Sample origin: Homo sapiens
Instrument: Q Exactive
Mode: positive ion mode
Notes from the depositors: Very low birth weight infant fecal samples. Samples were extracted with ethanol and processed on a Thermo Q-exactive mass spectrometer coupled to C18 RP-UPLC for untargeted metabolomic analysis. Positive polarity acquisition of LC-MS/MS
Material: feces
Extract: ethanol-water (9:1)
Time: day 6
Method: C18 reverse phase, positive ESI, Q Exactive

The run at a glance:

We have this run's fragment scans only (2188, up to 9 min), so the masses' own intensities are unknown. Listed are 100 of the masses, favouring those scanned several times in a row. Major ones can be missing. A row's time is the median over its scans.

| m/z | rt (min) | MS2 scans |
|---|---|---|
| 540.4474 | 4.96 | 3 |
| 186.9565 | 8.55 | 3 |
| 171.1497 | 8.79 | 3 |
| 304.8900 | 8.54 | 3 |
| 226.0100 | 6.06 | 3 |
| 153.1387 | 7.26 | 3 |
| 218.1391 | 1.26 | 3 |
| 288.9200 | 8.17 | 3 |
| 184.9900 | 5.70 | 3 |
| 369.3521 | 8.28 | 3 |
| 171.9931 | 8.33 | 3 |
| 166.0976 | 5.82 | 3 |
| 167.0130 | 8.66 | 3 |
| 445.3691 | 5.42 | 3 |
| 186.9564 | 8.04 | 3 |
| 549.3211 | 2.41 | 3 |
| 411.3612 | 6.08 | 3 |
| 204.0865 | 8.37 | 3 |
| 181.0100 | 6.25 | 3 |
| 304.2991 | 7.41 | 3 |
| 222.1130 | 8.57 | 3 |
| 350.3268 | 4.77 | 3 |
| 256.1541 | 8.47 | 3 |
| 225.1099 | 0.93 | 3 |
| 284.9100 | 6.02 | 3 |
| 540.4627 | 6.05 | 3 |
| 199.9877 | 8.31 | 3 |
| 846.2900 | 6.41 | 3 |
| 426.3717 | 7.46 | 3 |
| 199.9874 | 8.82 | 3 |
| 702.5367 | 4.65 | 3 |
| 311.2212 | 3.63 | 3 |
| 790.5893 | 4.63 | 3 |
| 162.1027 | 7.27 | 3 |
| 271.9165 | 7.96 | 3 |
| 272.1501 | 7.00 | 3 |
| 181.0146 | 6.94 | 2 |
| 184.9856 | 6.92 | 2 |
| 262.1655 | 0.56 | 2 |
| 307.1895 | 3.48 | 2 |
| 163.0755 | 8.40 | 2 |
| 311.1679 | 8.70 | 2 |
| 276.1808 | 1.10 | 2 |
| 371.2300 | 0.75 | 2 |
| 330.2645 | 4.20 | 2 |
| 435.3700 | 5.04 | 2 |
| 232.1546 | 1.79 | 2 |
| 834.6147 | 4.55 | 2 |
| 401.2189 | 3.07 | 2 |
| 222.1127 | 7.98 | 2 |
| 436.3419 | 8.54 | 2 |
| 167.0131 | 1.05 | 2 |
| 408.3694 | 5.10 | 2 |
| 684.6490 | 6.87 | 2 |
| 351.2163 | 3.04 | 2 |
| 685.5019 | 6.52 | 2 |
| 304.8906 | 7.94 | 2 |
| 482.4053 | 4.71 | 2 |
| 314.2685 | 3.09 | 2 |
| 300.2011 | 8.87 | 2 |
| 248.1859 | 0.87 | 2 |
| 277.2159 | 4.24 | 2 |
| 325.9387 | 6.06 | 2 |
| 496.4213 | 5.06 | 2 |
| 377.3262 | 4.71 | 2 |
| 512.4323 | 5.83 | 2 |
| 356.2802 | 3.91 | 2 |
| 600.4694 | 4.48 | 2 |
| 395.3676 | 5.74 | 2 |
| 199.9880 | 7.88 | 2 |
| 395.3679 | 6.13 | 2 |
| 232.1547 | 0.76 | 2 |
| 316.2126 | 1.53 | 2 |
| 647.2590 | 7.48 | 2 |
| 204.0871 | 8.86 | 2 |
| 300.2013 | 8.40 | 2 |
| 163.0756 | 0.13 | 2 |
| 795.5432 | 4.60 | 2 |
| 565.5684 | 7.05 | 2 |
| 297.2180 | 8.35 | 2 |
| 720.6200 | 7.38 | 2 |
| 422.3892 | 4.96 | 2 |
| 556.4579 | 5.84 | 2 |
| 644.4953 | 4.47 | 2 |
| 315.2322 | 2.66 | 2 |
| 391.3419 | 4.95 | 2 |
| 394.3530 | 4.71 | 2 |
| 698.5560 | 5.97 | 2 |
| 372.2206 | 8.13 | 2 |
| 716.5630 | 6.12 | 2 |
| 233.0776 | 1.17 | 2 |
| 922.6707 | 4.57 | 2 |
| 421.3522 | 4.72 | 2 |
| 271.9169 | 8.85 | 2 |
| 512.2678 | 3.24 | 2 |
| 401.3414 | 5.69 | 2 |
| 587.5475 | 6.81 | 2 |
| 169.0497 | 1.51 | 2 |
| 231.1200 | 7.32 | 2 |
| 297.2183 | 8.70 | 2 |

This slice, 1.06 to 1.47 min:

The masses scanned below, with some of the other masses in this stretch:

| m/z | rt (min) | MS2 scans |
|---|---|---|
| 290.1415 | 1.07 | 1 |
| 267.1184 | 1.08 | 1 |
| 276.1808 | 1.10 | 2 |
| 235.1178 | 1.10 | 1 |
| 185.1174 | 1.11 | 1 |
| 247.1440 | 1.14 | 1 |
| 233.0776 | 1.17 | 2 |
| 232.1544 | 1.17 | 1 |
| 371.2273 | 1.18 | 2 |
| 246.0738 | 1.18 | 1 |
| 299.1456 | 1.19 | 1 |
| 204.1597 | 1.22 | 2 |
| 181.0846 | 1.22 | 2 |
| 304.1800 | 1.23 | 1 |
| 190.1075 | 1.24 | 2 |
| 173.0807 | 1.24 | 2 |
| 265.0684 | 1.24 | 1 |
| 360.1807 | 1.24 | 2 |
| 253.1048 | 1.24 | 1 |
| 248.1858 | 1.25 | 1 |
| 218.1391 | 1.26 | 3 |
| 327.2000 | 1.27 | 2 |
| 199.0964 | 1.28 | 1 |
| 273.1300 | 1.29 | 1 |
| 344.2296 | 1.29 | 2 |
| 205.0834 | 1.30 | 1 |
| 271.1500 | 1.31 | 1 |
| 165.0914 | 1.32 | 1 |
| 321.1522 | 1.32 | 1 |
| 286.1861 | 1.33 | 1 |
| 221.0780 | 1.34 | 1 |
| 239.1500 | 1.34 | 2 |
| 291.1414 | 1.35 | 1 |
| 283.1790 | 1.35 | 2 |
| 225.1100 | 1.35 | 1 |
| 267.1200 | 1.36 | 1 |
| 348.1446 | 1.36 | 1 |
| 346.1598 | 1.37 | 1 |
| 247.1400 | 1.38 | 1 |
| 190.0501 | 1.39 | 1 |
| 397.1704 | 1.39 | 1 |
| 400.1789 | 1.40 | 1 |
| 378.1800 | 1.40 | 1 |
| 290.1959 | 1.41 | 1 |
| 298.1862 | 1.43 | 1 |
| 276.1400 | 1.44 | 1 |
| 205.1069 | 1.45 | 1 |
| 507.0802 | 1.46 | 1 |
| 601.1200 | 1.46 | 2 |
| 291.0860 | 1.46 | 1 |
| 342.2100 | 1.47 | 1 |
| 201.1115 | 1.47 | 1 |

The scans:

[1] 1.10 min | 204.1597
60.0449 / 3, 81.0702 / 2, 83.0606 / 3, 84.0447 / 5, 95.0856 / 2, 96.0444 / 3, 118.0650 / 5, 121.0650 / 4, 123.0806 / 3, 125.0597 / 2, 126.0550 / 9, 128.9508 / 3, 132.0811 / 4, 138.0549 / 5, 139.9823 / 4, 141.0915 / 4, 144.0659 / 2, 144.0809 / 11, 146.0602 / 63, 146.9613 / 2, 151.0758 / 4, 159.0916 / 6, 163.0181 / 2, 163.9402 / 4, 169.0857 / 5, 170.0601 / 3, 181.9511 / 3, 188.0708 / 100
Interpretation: Tentative composition C10H22NO3+. This scan alone may not settle the call. Much of the strong signal is not assigned to this ion.

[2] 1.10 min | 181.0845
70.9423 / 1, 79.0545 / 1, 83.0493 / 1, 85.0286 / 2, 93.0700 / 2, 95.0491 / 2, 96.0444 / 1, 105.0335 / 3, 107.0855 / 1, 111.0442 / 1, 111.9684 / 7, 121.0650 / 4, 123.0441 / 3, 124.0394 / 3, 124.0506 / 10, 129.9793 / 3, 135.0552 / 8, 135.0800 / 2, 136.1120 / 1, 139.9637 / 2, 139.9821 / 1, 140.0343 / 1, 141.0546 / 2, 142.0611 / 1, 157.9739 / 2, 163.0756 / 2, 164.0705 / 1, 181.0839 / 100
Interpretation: Tentative composition C8H14NaO3+. This scan alone may not settle the call.

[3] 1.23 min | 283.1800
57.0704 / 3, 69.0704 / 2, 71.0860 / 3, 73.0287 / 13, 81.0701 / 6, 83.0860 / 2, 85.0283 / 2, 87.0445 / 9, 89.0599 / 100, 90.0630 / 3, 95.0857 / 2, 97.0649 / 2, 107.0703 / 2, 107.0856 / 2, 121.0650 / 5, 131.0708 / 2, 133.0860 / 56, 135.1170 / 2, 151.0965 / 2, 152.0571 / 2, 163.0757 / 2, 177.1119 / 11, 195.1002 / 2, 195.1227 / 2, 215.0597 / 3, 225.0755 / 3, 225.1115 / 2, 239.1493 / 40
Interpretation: By mass alone: 89.0599 C4H9O2+, 81.0701 C6H9+, 73.0287 C3H5O2+. Often a marker: 89.0599 (polyethylene glycol unit); isomers are possible. No confident formula. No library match.

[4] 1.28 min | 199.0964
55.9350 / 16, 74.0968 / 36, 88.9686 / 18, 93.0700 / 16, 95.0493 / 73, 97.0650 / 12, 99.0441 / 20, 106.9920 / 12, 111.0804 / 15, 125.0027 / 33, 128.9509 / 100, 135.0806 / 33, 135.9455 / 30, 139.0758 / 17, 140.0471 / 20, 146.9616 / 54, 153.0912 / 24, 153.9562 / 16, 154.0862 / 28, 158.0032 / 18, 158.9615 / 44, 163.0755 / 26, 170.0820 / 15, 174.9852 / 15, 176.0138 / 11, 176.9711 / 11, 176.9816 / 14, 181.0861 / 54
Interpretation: Ion formula C10H15O4+; adduct and structure open. This scan alone may not settle the call. Much of the strong signal is not assigned to this ion.

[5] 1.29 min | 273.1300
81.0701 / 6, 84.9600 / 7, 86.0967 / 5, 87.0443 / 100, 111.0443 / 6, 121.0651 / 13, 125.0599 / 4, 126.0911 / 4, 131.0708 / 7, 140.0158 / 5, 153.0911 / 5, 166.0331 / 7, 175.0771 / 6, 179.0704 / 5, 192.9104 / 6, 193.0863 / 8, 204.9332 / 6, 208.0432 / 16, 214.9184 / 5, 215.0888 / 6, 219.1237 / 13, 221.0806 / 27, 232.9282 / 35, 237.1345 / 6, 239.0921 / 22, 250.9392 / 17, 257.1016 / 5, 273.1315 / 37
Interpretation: Tentative composition C11H22NaO6+. Another ion of the same compound would help confirm this. (p = 0.55).
Peaks:
m/z 273.1315 precursor
m/z 257.1016 C10H18NaO6+ loss of CH4
m/z 237.1345 C10H21O6+ loss of CHNa
m/z 219.1237 C10H19O5+ loss of CH3NaO
m/z 215.0888 C8H16NaO5+ loss of C3H6O
m/z 153.0911 C9H13O2+
m/z 131.0708 C6H11O3+ loss of C5H11NaO3
m/z 125.0599 C7H9O2+
m/z 121.0651 C8H9O+
m/z 111.0443 C6H7O2+
m/z 87.0443 C4H7O2+ loss of C7H15NaO4
m/z 81.0701 C6H9+

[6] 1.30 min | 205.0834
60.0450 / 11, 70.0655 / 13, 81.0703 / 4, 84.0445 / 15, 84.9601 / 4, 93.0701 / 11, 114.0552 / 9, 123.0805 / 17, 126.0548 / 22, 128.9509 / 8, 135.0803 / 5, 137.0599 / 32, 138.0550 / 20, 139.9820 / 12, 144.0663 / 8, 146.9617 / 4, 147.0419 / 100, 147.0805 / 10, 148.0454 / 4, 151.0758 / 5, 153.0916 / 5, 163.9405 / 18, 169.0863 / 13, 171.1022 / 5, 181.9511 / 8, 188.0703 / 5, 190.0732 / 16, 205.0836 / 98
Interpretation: By mass alone: 144.0663 C6H10NO3+, 114.0552 C5H8NO2+, 93.0701 C7H9+, 84.0445 C4H6NO+, 70.0655 C4H8N+, 60.0450 C2H6NO+. No confident formula. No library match.

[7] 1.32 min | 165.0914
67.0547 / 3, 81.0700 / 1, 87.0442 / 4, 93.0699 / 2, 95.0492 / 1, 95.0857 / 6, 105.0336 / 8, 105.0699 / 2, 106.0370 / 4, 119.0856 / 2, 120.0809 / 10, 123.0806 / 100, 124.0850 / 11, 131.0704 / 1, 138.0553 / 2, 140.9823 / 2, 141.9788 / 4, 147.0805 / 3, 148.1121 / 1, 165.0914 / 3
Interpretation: Mass differences fit C2H2O to 123.0806. Candidate ion formulas, none certain: C10H13O2+, score 0.82. If C10H13O2+: assigned product ions: 123.0806 C8H11O+, 105.0336 C7H5O+, 95.0857 C7H11+, 87.0442 C4H7O2+. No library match.

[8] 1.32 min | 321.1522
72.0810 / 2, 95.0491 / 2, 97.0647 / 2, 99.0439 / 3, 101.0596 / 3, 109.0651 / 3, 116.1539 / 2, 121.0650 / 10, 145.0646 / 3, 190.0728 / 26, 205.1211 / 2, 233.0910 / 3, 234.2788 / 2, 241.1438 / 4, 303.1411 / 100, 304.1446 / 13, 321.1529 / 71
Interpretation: Mass differences fit H2O to 303.1411. Candidate ion formulas, none certain: C13H22N4NaO4+, score 0.08. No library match.

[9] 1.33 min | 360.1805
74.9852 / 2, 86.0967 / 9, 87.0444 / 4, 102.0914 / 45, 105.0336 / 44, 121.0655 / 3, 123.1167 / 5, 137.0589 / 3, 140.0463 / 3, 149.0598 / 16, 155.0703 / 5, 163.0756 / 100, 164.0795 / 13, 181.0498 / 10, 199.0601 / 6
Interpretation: Tentative composition C20H26NO5+. (p = 0.62).
Peaks:
m/z 199.0601 C9H11O5+ loss of C11H15N
m/z 181.0498 C9H9O4+ loss of C11H17NO
m/z 163.0756 C10H11O2+ loss of C10H15NO3
m/z 155.0703 C8H11O3+
m/z 149.0598 C9H9O2+
m/z 123.1167 C9H15+
m/z 105.0336 C7H5O+
m/z 87.0444 C4H7O2+

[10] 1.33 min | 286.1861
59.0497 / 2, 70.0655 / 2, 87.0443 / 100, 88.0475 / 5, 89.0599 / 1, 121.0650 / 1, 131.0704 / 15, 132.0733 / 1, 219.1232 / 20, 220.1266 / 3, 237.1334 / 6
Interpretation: Likely formula C11H24O7 ([M+NH4]+, ion C11H28NO7+). (p = 0.71).
Chance of each structure for C11H24O7 [M+NH4]+:
COC(O)COCCOCCOCCOCCO: 15%
not listed: 85%
Peaks:
m/z 237.1334 C10H21O6+
m/z 219.1232 C10H19O5+
m/z 131.0704 C6H11O3+
m/z 87.0443 C4H7O2+

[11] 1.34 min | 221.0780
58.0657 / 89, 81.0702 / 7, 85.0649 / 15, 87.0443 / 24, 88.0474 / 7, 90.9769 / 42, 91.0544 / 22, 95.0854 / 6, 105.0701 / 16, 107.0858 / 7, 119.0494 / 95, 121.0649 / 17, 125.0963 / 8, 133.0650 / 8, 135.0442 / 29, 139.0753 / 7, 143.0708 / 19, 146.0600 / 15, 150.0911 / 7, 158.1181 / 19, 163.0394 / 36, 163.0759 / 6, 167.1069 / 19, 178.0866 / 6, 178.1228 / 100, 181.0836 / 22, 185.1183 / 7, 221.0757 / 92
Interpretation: By mass alone: 107.0858 C8H11+, 105.0701 C8H9+, 95.0854 C7H11+, 91.0544 C7H7+, 87.0443 C4H7O2+, 81.0702 C6H9+, 58.0657 C3H8N+. Often a marker: 91.0544 (benzyl or tropylium); isomers are possible. No confident formula. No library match.

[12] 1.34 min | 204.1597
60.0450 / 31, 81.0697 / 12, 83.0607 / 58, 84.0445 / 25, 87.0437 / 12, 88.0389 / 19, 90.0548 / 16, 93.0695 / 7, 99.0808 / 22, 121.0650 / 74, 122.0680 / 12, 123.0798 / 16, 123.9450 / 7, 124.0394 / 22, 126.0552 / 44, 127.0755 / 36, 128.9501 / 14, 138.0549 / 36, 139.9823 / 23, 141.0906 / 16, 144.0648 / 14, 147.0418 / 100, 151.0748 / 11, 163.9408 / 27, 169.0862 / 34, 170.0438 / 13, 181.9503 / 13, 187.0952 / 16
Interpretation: Tentative composition C10H22NO3+. This scan alone may not settle the call. Much of the strong signal is not assigned to this ion.

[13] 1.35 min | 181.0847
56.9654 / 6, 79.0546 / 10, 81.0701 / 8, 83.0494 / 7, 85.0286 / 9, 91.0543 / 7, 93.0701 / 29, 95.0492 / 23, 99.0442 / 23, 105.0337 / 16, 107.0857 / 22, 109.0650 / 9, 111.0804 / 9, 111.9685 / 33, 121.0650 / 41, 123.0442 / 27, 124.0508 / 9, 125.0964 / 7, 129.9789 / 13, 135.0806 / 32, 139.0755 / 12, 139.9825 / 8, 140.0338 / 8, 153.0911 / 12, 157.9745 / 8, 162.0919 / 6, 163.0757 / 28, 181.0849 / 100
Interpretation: Ion formula C10H13O3+; adduct and structure open. This scan alone may not settle the call. (p = 0.92).
Peaks:
m/z 181.0849 precursor
m/z 163.0757 C10H11O2+ loss of H2O
m/z 153.0911 C9H13O2+ loss of CO
m/z 139.0755 C8H11O2+ loss of C2H2O
m/z 135.0806 C9H11O+ loss of CH2O2
m/z 125.0964 C8H13O+ loss of C2O2
m/z 123.0442 C7H7O2+ loss of C3H6O
m/z 121.0650 C8H9O+ loss of C2H4O2
m/z 111.0804 C7H11O+ loss of C3H2O2
m/z 109.0650 C7H9O+ loss of C3H4O2
m/z 107.0857 C8H11+ loss of C2H2O3
m/z 105.0337 C7H5O+ loss of C3H8O2
m/z 99.0442 C5H7O2+ loss of C5H6O
m/z 95.0492 C6H7O+ loss of C4H6O2
m/z 93.0701 C7H9+ loss of C3H4O3
m/z 91.0543 C7H7+ loss of C3H6O3
m/z 85.0286 C4H5O2+ loss of C6H8O
m/z 83.0494 C5H7O+ loss of C5H6O2
m/z 81.0701 C6H9+ loss of C4H4O3
m/z 79.0546 C6H7+ loss of C4H6O3

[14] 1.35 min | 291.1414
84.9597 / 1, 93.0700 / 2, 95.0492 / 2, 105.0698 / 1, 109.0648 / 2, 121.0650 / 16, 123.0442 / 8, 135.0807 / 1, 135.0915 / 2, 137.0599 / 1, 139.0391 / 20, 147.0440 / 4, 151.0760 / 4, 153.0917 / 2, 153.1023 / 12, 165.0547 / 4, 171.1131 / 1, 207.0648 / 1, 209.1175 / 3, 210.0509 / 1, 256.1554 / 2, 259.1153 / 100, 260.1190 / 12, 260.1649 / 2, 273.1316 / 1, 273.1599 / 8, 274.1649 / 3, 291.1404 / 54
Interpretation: Comes out with scan 10, and together they fit one molecule, C11H24O7, as [M+NH4]+ there and [M+Na]+ here. That would make the ion C11H24NaO7+.
Peaks:
m/z 291.1404 precursor
m/z 259.1153 C10H20NaO6+ loss of CH4O
m/z 151.0760 C9H11O2+
m/z 139.0391 C7H7O3+
m/z 123.0442 C7H7O2+
m/z 121.0650 C8H9O+

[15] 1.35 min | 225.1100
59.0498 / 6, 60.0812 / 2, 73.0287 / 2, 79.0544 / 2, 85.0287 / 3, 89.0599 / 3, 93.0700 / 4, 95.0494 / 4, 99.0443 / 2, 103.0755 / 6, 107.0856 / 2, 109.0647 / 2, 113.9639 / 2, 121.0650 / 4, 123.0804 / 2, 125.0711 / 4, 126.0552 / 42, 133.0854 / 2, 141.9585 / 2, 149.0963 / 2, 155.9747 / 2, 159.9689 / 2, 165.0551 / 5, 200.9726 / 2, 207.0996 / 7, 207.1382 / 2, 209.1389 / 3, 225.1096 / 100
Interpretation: Tentative composition C10H18NaO4+. This scan alone may not settle the call.

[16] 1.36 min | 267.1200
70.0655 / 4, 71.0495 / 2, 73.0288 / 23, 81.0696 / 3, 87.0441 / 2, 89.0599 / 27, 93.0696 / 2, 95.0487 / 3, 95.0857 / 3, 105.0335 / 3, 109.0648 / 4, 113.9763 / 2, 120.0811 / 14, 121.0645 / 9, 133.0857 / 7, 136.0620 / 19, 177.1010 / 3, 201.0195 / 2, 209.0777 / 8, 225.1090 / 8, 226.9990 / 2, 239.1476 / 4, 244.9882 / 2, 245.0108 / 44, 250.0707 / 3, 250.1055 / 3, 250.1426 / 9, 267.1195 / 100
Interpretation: Mass differences fit C2H2O to 225.1090. By mass alone: 120.0811 C8H10N+, 95.0857 C7H11+, 89.0599 C4H9O2+, 87.0441 C4H7O2+, 81.0696 C6H9+, 73.0288 C3H5O2+, 70.0655 C4H8N+. Often a marker: 120.0811 (phenylalanine immonium), 89.0599 (polyethylene glycol unit); isomers are possible. No confident formula. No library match.

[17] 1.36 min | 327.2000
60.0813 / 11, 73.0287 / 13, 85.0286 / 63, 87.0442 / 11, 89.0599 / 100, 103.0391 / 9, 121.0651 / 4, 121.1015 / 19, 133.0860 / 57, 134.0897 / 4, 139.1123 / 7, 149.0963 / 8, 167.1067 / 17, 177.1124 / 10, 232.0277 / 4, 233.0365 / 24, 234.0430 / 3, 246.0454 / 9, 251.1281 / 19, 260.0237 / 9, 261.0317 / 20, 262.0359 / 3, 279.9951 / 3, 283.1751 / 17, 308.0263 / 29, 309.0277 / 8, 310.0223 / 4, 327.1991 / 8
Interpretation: Tentatively heptaethylene glycol, OCCOCCOCCOCCOCCOCCOCCO (C14H30O8, [M+H]+). (p = 0.56).
Chance of each structure for C14H30O8 [M+H]+:
heptaethylene glycol, OCCOCCOCCOCCOCCOCCOCCO: 56%
not listed: 44%
Peaks:
m/z 327.1991 precursor
m/z 283.1751 C12H27O7+ loss of C2H4O
m/z 177.1124 C8H17O4+ loss of C6H14O4
m/z 167.1067 C10H15O2+
m/z 149.0963 C10H13O+
m/z 139.1123 C9H15O+
m/z 133.0860 C6H13O3+ loss of C8H18O5
m/z 121.1015 C9H13+
m/z 103.0391 C4H7O3+
m/z 89.0599 C4H9O2+
m/z 87.0442 C4H7O2+
m/z 85.0286 C4H5O2+
m/z 73.0287 C3H5O2+

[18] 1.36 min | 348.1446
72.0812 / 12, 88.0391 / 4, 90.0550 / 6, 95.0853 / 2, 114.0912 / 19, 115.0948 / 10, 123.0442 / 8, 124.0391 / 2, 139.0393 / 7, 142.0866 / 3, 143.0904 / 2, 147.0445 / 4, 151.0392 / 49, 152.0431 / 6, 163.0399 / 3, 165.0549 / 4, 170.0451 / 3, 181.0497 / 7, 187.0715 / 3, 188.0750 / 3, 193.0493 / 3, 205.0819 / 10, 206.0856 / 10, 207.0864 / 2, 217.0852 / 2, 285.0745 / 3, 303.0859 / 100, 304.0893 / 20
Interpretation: Likely formula C18H21NO6 ([M+H]+, ion C18H22NO6+). (p = 0.83).
Peaks:
m/z 303.0859 C16H15O6+ loss of C2H7N
m/z 181.0497 C9H9O4+ loss of C9H13NO2
m/z 151.0392 C8H7O3+ loss of C10H15NO3
m/z 139.0393 C7H7O3+
m/z 123.0442 C7H7O2+
m/z 114.0912 C6H12NO+
m/z 90.0550 C3H8NO2+
m/z 72.0812 C4H10N+

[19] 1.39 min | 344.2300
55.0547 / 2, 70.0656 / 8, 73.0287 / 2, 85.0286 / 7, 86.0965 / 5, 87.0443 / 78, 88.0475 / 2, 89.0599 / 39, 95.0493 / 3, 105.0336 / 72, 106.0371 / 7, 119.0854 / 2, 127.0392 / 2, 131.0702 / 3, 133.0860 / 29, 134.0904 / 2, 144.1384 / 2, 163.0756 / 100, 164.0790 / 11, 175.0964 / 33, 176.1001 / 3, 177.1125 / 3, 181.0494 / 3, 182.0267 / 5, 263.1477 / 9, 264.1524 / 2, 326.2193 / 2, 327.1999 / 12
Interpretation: Likely heptaethylene glycol, OCCOCCOCCOCCOCCOCCOCCO (C14H30O8, [M+NH4]+). (p = 0.72).
Chance of each structure for C14H30O8 [M+NH4]+:
heptaethylene glycol, OCCOCCOCCOCCOCCOCCOCCO: 72%
not listed: 28%
Peaks:
m/z 327.1999 C14H31O8+ loss of NH3
m/z 263.1477 C12H23O6+
m/z 175.0964 C8H15O4+
m/z 163.0756 C10H11O2+
m/z 133.0860 C6H13O3+ (*CCOCCOCCO)
m/z 105.0336 C7H5O+
m/z 89.0599 C4H9O2+ (*CCOCCO)
m/z 87.0443 C4H7O2+
m/z 85.0286 C4H5O2+

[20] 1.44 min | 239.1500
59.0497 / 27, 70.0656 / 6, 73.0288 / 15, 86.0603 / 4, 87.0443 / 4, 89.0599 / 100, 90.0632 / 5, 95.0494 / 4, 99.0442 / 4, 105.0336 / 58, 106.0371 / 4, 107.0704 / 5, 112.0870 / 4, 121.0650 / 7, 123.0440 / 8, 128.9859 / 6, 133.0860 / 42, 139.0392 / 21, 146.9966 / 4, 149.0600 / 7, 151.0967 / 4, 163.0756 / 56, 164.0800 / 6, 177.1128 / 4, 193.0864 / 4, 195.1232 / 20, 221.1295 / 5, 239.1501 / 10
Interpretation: Likely pentaethylene glycol, OCCOCCOCCOCCOCCO or a close isomer (C10H22O6, [M+H]+). (p = 0.71).
Chance of each structure for C10H22O6 [M+H]+:
pentaethylene glycol, OCCOCCOCCOCCOCCO: 44%
not listed: 56%
Peaks:
m/z 239.1501 precursor
m/z 195.1232 C8H19O5+ loss of C2H4O
m/z 151.0967 C6H15O4+ loss of C4H8O2
m/z 133.0860 C6H13O3+ loss of C4H10O3
m/z 123.0440 C7H7O2+
m/z 121.0650 C8H9O+
m/z 107.0704 C4H11O3+ loss of C6H12O3
m/z 105.0336 C7H5O+
m/z 89.0599 C4H9O2+ loss of C6H14O4
m/z 73.0288 C3H5O2+
m/z 59.0497 C3H7O+ loss of C7H16O5

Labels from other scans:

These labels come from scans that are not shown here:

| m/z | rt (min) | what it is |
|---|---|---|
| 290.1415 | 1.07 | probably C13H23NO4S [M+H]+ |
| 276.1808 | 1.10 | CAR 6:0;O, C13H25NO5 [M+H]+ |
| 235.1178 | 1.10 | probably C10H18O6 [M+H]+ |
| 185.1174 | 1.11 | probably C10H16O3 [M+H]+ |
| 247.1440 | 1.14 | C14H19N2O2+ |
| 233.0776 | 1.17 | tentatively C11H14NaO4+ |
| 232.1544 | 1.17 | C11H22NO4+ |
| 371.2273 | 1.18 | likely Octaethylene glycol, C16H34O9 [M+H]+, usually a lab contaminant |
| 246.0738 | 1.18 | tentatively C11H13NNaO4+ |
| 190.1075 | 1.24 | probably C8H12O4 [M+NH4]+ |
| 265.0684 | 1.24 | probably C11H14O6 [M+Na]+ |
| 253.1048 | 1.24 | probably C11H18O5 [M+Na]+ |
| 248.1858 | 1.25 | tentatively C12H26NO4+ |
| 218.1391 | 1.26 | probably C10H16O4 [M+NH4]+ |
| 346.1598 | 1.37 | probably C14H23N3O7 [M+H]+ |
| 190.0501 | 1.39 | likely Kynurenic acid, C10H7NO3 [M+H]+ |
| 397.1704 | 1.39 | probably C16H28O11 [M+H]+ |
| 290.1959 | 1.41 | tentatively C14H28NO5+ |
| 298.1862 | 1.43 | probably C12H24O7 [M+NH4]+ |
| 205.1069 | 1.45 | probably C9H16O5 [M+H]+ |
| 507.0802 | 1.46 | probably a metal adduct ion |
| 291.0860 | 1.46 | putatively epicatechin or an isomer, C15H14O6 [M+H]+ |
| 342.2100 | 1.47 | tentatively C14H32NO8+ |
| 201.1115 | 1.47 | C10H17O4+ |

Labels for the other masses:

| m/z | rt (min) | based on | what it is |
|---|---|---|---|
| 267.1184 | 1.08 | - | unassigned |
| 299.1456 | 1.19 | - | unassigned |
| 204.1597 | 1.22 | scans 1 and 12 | tentatively C10H22NO3+ (the spectrum may be mixed) |
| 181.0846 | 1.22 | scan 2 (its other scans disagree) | tentatively C8H14NaO3+ |
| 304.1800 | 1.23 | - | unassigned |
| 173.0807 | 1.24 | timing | probably [M+H]+ of the molecule that gives 190.1075 (C8H12O4) |
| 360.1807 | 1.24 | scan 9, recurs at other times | tentatively C20H26NO5+ (perhaps background, or a peak's tail) |
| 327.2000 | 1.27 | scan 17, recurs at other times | tentatively heptaethylene glycol, C14H30O8 [M+H]+, usually a lab contaminant (perhaps background, or a peak's tail) |
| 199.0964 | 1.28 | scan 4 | probably C10H15O4+ (the spectrum may be mixed) |
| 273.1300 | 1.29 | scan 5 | tentatively C11H22NaO6+ |
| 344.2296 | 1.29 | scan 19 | likely heptaethylene glycol, C14H30O8 [M+NH4]+, usually a lab contaminant |
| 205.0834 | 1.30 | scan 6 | unassigned |
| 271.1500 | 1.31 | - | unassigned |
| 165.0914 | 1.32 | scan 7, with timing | probably [M+H-2H2O]+ of the molecule that gives 218.1391 (C10H16O4) |
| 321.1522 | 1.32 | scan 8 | unassigned |
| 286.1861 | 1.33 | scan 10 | probably C11H24O7 [M+NH4]+ |
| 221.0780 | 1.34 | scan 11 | unassigned |
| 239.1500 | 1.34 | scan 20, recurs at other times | likely pentaethylene glycol or an isomer, C10H22O6 [M+H]+, usually a lab contaminant (perhaps background, or a peak's tail) |
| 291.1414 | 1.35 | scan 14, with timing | probably [M+Na]+ of the molecule that gives 286.1861 (C11H24O7) |
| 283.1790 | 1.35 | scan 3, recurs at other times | unassigned (perhaps background, or a peak's tail) |
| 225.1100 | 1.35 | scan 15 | tentatively C10H18NaO4+ |
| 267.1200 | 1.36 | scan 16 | unassigned |
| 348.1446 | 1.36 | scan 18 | probably C18H21NO6 [M+H]+ |
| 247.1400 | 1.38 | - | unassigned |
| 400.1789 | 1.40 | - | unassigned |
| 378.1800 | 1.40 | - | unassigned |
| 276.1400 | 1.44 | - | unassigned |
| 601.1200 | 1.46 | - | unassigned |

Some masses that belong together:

- At 1.24 min, 2 masses probably come from one molecule, C8H12O4: 190.1075 [M+NH4]+ and 173.0807 [M+H]+.
- At 1.26 min, 2 masses probably come from one molecule, C10H16O4: 218.1391 [M+NH4]+ and 165.0914 [M+H-2H2O]+.
- At 1.33 min, 2 masses probably come from one molecule, C11H24O7: 286.1861 [M+NH4]+ and 291.1414 [M+Na]+.